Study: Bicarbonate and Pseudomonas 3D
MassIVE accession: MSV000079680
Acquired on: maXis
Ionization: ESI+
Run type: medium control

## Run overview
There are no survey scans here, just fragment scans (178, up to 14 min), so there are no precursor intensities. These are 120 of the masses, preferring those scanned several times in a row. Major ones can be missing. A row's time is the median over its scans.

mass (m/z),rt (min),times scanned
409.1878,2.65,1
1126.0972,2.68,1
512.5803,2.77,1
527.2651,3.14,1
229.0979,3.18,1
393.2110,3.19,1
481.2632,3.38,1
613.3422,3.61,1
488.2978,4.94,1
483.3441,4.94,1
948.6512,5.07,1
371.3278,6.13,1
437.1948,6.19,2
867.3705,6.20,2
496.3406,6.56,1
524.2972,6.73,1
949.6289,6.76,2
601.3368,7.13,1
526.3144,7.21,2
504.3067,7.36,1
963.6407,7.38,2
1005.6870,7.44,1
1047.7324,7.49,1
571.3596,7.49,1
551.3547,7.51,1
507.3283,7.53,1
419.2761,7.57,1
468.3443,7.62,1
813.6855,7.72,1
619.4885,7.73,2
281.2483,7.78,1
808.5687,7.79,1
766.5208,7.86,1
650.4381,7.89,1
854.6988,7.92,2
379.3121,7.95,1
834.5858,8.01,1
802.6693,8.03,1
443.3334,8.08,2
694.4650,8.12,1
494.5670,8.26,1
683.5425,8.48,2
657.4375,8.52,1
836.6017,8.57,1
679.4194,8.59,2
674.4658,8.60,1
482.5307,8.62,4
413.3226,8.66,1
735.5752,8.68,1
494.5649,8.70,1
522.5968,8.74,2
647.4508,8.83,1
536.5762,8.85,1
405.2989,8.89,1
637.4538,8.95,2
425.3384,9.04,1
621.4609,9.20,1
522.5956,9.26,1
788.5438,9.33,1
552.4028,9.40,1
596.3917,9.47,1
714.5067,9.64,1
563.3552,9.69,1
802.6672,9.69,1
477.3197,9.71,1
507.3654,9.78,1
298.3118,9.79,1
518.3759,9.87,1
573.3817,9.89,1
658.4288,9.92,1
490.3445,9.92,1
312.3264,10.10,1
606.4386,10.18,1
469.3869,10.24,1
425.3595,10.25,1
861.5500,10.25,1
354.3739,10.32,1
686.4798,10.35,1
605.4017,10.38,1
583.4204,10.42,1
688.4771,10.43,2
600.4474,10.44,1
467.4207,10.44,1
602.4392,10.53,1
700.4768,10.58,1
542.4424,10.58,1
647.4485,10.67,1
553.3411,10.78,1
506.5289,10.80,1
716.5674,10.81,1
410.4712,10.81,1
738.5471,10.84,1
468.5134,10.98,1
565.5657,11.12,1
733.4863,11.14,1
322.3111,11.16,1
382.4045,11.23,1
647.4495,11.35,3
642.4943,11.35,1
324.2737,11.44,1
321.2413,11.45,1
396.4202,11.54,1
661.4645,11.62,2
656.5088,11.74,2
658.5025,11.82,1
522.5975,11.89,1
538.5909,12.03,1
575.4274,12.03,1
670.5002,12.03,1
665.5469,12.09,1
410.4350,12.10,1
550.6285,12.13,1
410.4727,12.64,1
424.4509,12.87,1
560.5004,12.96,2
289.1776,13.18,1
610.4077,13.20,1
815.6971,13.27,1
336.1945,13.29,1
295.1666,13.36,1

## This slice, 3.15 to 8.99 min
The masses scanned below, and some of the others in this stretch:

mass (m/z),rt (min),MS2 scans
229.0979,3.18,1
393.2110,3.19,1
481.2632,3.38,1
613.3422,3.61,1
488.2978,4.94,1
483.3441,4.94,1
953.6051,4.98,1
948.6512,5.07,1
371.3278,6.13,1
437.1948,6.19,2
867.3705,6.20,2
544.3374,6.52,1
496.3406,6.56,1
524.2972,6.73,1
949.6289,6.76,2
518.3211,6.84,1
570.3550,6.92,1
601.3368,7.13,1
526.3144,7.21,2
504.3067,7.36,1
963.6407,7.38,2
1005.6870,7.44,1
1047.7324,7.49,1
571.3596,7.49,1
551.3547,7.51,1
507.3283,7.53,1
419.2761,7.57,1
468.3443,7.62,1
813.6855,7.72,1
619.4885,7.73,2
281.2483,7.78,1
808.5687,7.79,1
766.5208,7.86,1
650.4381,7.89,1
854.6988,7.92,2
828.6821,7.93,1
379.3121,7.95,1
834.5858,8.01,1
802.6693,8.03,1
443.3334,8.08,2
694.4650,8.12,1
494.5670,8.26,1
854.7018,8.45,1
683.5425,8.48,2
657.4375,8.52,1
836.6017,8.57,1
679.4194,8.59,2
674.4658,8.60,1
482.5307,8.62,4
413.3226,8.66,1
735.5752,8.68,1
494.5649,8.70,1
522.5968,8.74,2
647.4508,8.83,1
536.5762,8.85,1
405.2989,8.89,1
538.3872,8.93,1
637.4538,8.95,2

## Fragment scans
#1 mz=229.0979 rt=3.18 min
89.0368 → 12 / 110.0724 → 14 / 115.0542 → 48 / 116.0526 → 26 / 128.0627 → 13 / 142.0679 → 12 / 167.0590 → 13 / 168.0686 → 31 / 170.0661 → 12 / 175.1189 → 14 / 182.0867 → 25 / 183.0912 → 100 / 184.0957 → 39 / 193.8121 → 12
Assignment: C13H13N2O2+; most likely C13H12N2O2 as [M+H]+. No structure assigned. Estimated probability 0.80.
Peak assignments: 115.0542 C9H7+; 128.0627 C10H8+•; 167.0590 C11H7N2+ loss of C2H6O2; 168.0686 C11H8N2+•; 183.0912 C12H11N2+ loss of CH2O2

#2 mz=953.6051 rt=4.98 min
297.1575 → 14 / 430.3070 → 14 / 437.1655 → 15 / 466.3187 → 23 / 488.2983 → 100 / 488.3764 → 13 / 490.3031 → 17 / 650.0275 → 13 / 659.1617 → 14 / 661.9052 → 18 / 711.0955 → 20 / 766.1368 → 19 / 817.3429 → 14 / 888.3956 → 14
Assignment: Best ion formula, uncertain: C52H86N2NaO12+. A better scan would help confirm this. Estimated probability 0.84.

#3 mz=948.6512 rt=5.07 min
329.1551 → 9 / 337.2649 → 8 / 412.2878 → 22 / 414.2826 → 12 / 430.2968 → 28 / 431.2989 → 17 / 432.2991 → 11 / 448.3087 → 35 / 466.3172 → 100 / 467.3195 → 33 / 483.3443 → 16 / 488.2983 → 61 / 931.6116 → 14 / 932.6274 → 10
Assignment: The ion is C52H90N3O12+. Another ion of the same compound would help confirm this. Estimated probability 0.93.
Peak assignments: 337.2649 C23H33N2+; 412.2878 C19H42NO8+; 431.2989 C23H43O7+; 432.2991 C28H38N3O+; 466.3172 C26H44NO6+

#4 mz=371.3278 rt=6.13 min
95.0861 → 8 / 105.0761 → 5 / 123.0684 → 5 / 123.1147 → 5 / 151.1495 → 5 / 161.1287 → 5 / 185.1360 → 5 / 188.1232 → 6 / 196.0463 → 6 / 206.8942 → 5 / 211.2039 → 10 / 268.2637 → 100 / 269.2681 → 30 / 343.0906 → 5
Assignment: The ion is C21H43N2O3+. Estimated probability 0.97.
Peak assignments: 95.0861 C7H11+; 161.1287 C7H17N2O2+; 211.2039 C14H27O+; 268.2637 C17H34NO+

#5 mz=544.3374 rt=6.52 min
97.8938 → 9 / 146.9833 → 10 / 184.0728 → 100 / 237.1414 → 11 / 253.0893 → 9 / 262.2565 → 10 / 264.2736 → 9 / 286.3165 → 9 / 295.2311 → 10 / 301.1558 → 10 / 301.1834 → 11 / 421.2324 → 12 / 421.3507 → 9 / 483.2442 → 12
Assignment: C28H51NO7P+; most likely C28H50NO7P as [M+H]+. No structure assigned. A better scan would help confirm this. Estimated probability 0.72.
Peak assignments: 146.9833 C4H4O4P+; 184.0728 C5H15NO4P+; 295.2311 C21H29N+•; 301.1558 C15H26O4P+; 421.2324 C20H38O7P+

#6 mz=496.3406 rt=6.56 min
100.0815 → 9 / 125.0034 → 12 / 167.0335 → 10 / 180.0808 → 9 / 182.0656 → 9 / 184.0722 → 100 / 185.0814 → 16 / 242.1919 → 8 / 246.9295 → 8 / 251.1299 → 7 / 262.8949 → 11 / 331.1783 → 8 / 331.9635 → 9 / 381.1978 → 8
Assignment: The ion is C24H51NO7P+. Estimated probability 0.99. Class: Glycerophospholipids.
Peak assignments: 167.0335 C8H7O4+; 180.0808 C13H10N+; 184.0722 C5H15NO4P+; 185.0814 C9H13O4+

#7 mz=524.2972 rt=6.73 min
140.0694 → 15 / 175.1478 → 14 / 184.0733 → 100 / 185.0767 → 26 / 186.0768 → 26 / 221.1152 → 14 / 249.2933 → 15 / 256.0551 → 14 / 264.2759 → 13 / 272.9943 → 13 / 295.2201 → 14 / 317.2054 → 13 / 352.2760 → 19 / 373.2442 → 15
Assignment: Best ion formula, uncertain: C24H47NO9P+.

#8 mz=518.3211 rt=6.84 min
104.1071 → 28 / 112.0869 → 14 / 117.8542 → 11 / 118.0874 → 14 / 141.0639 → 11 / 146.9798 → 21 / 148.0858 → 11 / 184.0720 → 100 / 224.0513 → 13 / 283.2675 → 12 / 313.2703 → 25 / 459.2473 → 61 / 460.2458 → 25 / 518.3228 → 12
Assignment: Best ion formula, uncertain: C24H50NNaO7P+. Estimated probability 0.81. Class: Glycerophospholipids.
Peak assignments: 104.1071 C5H14NO+; 459.2473 C21H41NaO7P+ loss of C3H9N; 460.2458 C20H40NNaO7P+ loss of C4H10; 518.3228 C24H50NNaO7P+ (precursor)

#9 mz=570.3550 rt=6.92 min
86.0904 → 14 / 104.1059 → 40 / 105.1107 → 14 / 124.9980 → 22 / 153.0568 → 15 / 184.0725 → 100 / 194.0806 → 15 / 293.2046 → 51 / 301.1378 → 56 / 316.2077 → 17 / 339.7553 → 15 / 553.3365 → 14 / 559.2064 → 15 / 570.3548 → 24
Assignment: Level 3: LPC 22:5 | C30H52NO7P | [M+H]+.
Peak assignments: 104.1059 C5H14NO+; 153.0568 C11H7N+•; 184.0725 C5H15NO4P+; 194.0806 C10H12NO3+; 570.3548 C30H53NO7P+ (precursor)

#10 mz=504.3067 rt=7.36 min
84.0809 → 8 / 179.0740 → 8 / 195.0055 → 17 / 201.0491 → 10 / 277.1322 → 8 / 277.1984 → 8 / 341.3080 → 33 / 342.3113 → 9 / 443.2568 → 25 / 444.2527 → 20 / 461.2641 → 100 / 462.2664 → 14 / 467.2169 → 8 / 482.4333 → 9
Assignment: Probably LPE 18:0, C23H48NO7P, as [M+Na]+. Estimated probability 0.81.
Peak assignments: 84.0809 C5H10N+; 461.2641 C21H43NaO7P+ loss of C2H5N

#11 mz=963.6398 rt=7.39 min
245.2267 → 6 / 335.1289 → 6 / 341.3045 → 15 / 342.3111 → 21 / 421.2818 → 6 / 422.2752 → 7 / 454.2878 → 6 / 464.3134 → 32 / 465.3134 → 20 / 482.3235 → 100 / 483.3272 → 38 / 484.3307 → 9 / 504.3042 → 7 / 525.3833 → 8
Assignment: Comes out with scan 10, and the two masses fit one molecule, C23H48NO7P, as [M+Na]+ there and [2M+H]+ here. So this ion is probably C46H97N2O14P2+.
Peak assignments: 245.2267 C18H29+; 341.3045 C21H41O3+

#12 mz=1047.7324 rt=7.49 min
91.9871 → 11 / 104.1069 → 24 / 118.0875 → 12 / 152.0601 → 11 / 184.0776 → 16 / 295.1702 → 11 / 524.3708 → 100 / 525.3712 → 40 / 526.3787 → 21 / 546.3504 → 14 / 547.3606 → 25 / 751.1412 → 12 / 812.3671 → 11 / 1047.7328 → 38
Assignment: Best ion formula, uncertain: C52H109N2O14P2+. Another ion of the same compound would help confirm this. Much of the strong signal is not assigned to this ion.

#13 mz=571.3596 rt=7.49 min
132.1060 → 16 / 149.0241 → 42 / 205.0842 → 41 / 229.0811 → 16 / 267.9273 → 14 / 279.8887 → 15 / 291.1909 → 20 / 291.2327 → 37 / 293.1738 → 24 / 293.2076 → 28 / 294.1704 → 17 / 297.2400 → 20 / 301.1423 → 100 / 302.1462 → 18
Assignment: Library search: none. No formula scored well.

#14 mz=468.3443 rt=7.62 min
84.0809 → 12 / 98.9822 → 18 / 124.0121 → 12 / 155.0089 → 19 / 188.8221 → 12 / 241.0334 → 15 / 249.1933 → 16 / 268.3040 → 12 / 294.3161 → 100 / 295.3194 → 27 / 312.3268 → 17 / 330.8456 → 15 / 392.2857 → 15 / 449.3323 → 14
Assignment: Best ion formula, uncertain: C23H51NO6P+.

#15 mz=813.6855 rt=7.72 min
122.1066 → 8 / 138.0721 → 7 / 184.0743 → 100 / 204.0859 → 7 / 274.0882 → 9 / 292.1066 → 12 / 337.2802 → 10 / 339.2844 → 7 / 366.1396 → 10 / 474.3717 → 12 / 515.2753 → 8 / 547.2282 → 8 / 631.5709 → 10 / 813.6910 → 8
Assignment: Fragments are those of a sphingomyelin. Mass fits SM 42:2;O2, C47H93N2O6P, as [M+H]+.
Peak assignments: 474.3717 C26H53NO4P+; 813.6910 C47H94N2O6P+ (precursor)

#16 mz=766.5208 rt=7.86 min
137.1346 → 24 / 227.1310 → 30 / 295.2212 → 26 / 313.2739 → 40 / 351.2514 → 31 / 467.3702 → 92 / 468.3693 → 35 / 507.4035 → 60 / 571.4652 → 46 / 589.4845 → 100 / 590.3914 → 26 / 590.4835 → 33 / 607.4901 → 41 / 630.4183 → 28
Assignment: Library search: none. No formula scored well. Losses from the precursor: C6H8O6 to 590.4835.

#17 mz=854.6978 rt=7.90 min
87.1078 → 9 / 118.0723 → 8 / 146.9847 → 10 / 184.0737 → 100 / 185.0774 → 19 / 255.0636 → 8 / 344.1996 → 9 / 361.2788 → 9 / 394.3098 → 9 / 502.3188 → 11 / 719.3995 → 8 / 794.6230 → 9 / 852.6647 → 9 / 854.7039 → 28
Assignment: Tentatively the lipid PC O-42:3 (C50H96NO7P, [M+H]+). A better scan would help confirm this. Estimated probability 0.69.
Peak assignments: 146.9847 C4H4O4P+; 184.0737 C5H15NO4P+; 854.7039 C50H97NO7P+ (precursor)

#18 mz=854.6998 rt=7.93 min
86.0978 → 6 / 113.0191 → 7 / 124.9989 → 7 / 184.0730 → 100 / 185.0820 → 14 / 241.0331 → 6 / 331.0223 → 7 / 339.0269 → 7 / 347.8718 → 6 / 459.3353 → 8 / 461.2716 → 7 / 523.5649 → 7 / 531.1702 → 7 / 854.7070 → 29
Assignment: Lipid: PC O-42:3 (C50H96NO7P, [M+H]+). Only the total of carbons and double bonds is known.
Peak assignments: 124.9989 C2H6O4P+; 184.0730 C5H15NO4P+; 185.0820 C9H13O4+; 854.7070 C50H97NO7P+ (precursor)

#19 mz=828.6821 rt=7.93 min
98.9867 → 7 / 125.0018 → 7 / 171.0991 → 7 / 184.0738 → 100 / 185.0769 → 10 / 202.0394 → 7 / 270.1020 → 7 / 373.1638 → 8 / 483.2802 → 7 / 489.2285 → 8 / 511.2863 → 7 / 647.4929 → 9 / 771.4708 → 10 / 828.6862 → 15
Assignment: Lipid: PC O-40:2 (C48H94NO7P, [M+H]+). Sum composition; the individual chains are not resolved.
Peak assignments: 184.0738 C5H15NO4P+; 828.6862 C48H95NO7P+ (precursor)

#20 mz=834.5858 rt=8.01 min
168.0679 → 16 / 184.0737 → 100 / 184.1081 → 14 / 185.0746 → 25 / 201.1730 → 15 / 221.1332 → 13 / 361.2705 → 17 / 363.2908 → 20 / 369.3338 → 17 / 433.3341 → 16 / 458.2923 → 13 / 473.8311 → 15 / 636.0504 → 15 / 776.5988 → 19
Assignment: Best ion formula, uncertain: C44H85NO11P+. Estimated probability 0.54.
Peak assignments: 184.0737 C5H15NO4P+; 184.1081 C6H19NO3P+; 221.1332 C17H17+; 361.2705 C23H37O3+; 363.2908 C23H39O3+; 369.3338 C23H45O3+

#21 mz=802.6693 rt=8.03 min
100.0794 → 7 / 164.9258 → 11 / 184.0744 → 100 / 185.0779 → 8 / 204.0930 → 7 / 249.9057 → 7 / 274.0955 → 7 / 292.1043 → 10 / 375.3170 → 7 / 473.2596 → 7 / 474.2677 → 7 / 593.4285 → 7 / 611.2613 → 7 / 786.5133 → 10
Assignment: Lipid: PC O-38:1 (C46H92NO7P, [M+H]+).

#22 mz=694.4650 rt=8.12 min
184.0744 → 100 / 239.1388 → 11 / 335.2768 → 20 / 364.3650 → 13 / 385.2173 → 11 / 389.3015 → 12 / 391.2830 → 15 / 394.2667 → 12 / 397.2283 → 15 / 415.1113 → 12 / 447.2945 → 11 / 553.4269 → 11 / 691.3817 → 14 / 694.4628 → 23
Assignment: Tentatively the lipid PS 29:0 (C35H68NO10P, [M+H]+). Estimated probability 0.57.
Peak assignments: 239.1388 C10H24O4P+; 335.2768 C18H39O5+; 694.4628 C35H69NO10P+ (precursor)

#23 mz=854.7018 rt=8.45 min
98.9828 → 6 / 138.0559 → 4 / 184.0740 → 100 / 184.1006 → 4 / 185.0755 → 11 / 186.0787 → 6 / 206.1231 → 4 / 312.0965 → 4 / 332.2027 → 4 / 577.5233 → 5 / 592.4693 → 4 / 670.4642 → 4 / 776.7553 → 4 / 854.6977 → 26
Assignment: [M+H]+ of PC O-42:3, C50H96NO7P (rule-based lipid annotation).
Peak assignments: 98.9828 H4O4P+; 138.0559 C7H8NO2+; 332.2027 C23H26NO+; 592.4693 C32H67NO6P+; 854.6977 C50H97NO7P+ (precursor)

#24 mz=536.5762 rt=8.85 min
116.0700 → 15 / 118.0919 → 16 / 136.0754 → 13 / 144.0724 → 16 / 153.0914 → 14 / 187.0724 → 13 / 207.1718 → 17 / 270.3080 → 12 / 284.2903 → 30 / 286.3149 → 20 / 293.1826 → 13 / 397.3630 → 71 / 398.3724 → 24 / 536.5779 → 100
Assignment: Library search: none. No formula scored well. Fragments with one fitting formula: 116.0700 C5H10NO2+.

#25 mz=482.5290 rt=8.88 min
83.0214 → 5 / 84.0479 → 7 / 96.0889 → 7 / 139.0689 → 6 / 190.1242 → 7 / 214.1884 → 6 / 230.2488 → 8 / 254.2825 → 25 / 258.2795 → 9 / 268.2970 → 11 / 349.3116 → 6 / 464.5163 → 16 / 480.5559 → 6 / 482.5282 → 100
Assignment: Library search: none. No formula scored well. Losses from the precursor: H2O to 464.5163.

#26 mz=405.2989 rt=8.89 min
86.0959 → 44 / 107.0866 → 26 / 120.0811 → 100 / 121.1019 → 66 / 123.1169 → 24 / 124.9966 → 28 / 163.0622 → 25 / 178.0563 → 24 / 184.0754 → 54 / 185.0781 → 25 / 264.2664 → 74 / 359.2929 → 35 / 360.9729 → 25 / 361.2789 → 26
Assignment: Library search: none. Candidate ion formulas, none certain: C20H41N2O6+ 0.12. Losses from the precursor: CH2O2 to 359.2929. Fragments with one fitting formula: 123.1169 C9H15+, 121.1019 C9H13+, 120.0811 C8H10N+, 107.0866 C8H11+, 86.0959 C5H12N+. Often a marker: 120.0811 (phenylalanine immonium); isomers are possible.

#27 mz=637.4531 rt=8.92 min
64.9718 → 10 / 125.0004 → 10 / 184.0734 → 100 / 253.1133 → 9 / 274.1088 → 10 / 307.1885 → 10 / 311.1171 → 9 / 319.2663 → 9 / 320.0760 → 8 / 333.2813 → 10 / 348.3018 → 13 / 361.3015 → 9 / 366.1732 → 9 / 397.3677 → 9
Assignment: Tentatively the lipid PC 24:1 (C32H62NO8P, [M+NH4]+). Estimated probability 0.57.
Peak assignments: 125.0004 C2H6O4P+; 184.0734 C5H15NO4P+; 274.1088 C15H16NO4+; 307.1885 C18H27O4+

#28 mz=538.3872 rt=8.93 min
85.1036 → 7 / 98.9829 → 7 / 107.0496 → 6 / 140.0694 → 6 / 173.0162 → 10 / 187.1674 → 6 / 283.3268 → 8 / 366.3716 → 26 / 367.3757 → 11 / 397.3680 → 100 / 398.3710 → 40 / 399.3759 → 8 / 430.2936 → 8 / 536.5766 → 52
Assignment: [M+H]+ of LPE 22:0, C27H56NO7P (rule-based lipid annotation).
Peak assignments: 98.9829 H4O4P+; 107.0496 C7H7O+; 140.0694 C7H10NO2+; 366.3716 C24H48NO+; 397.3680 C25H49O3+; 430.2936 C19H45NO7P+

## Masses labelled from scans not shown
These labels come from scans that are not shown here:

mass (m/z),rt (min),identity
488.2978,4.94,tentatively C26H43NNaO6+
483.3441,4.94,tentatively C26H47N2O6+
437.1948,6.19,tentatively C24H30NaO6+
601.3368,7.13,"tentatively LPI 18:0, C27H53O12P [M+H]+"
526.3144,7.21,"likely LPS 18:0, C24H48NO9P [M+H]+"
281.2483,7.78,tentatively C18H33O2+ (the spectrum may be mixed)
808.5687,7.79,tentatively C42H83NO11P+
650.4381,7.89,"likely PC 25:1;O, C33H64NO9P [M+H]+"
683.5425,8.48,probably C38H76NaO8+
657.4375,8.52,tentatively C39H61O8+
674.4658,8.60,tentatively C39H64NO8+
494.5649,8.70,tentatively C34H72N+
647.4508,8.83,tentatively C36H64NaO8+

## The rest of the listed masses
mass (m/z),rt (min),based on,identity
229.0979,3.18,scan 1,probably C13H12N2O2 [M+H]+
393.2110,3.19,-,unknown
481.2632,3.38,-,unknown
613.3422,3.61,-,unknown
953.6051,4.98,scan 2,tentatively C52H86N2NaO12+
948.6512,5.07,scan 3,probably C52H90N3O12+
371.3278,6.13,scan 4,C21H43N2O3+
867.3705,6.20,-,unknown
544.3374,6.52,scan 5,probably C28H50NO7P [M+H]+
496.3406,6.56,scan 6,C24H51NO7P+
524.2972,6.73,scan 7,tentatively C24H47NO9P+
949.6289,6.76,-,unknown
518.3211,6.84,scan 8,tentatively C24H50NNaO7P+
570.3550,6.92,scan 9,"LPC 22:5, C30H52NO7P [M+H]+"
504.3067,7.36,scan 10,"likely LPE 18:0, C23H48NO7P [M+Na]+"
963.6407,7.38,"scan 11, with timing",probably [2M+H]+ of the molecule that gives 504.3067 (likely LPE 18:0)
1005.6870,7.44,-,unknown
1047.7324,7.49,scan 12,tentatively C52H109N2O14P2+ (the spectrum may be mixed)
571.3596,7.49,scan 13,unknown
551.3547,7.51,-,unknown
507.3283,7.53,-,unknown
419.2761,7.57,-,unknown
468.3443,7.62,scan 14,tentatively C23H51NO6P+
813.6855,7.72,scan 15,"SM 42:2;O2, C47H93N2O6P [M+H]+"
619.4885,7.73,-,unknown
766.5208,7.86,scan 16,unknown
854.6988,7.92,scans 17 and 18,"PC O-42:3, C50H96NO7P [M+H]+"
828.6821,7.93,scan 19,"PC O-40:2, C48H94NO7P [M+H]+"
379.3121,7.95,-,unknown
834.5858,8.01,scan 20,tentatively C44H85NO11P+
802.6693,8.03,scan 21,"PC O-38:1, C46H92NO7P [M+H]+"
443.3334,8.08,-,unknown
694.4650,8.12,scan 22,"tentatively PS 29:0, C35H68NO10P [M+H]+"
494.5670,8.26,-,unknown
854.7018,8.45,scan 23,"PC O-42:3, C50H96NO7P [M+H]+"
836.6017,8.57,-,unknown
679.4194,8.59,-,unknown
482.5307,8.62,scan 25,unknown
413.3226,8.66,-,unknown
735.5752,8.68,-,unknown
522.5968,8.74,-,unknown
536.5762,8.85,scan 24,unknown
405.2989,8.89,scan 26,unknown
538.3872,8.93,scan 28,"LPE 22:0, C27H56NO7P [M+H]+"
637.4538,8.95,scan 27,"tentatively PC 24:1, C32H62NO8P [M+NH4]+"

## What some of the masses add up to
- At 7.36 min, 2 masses probably come from one molecule, likely LPE 18:0 (C23H48NO7P): 504.3067 [M+Na]+ and 963.6407 [2M+H]+.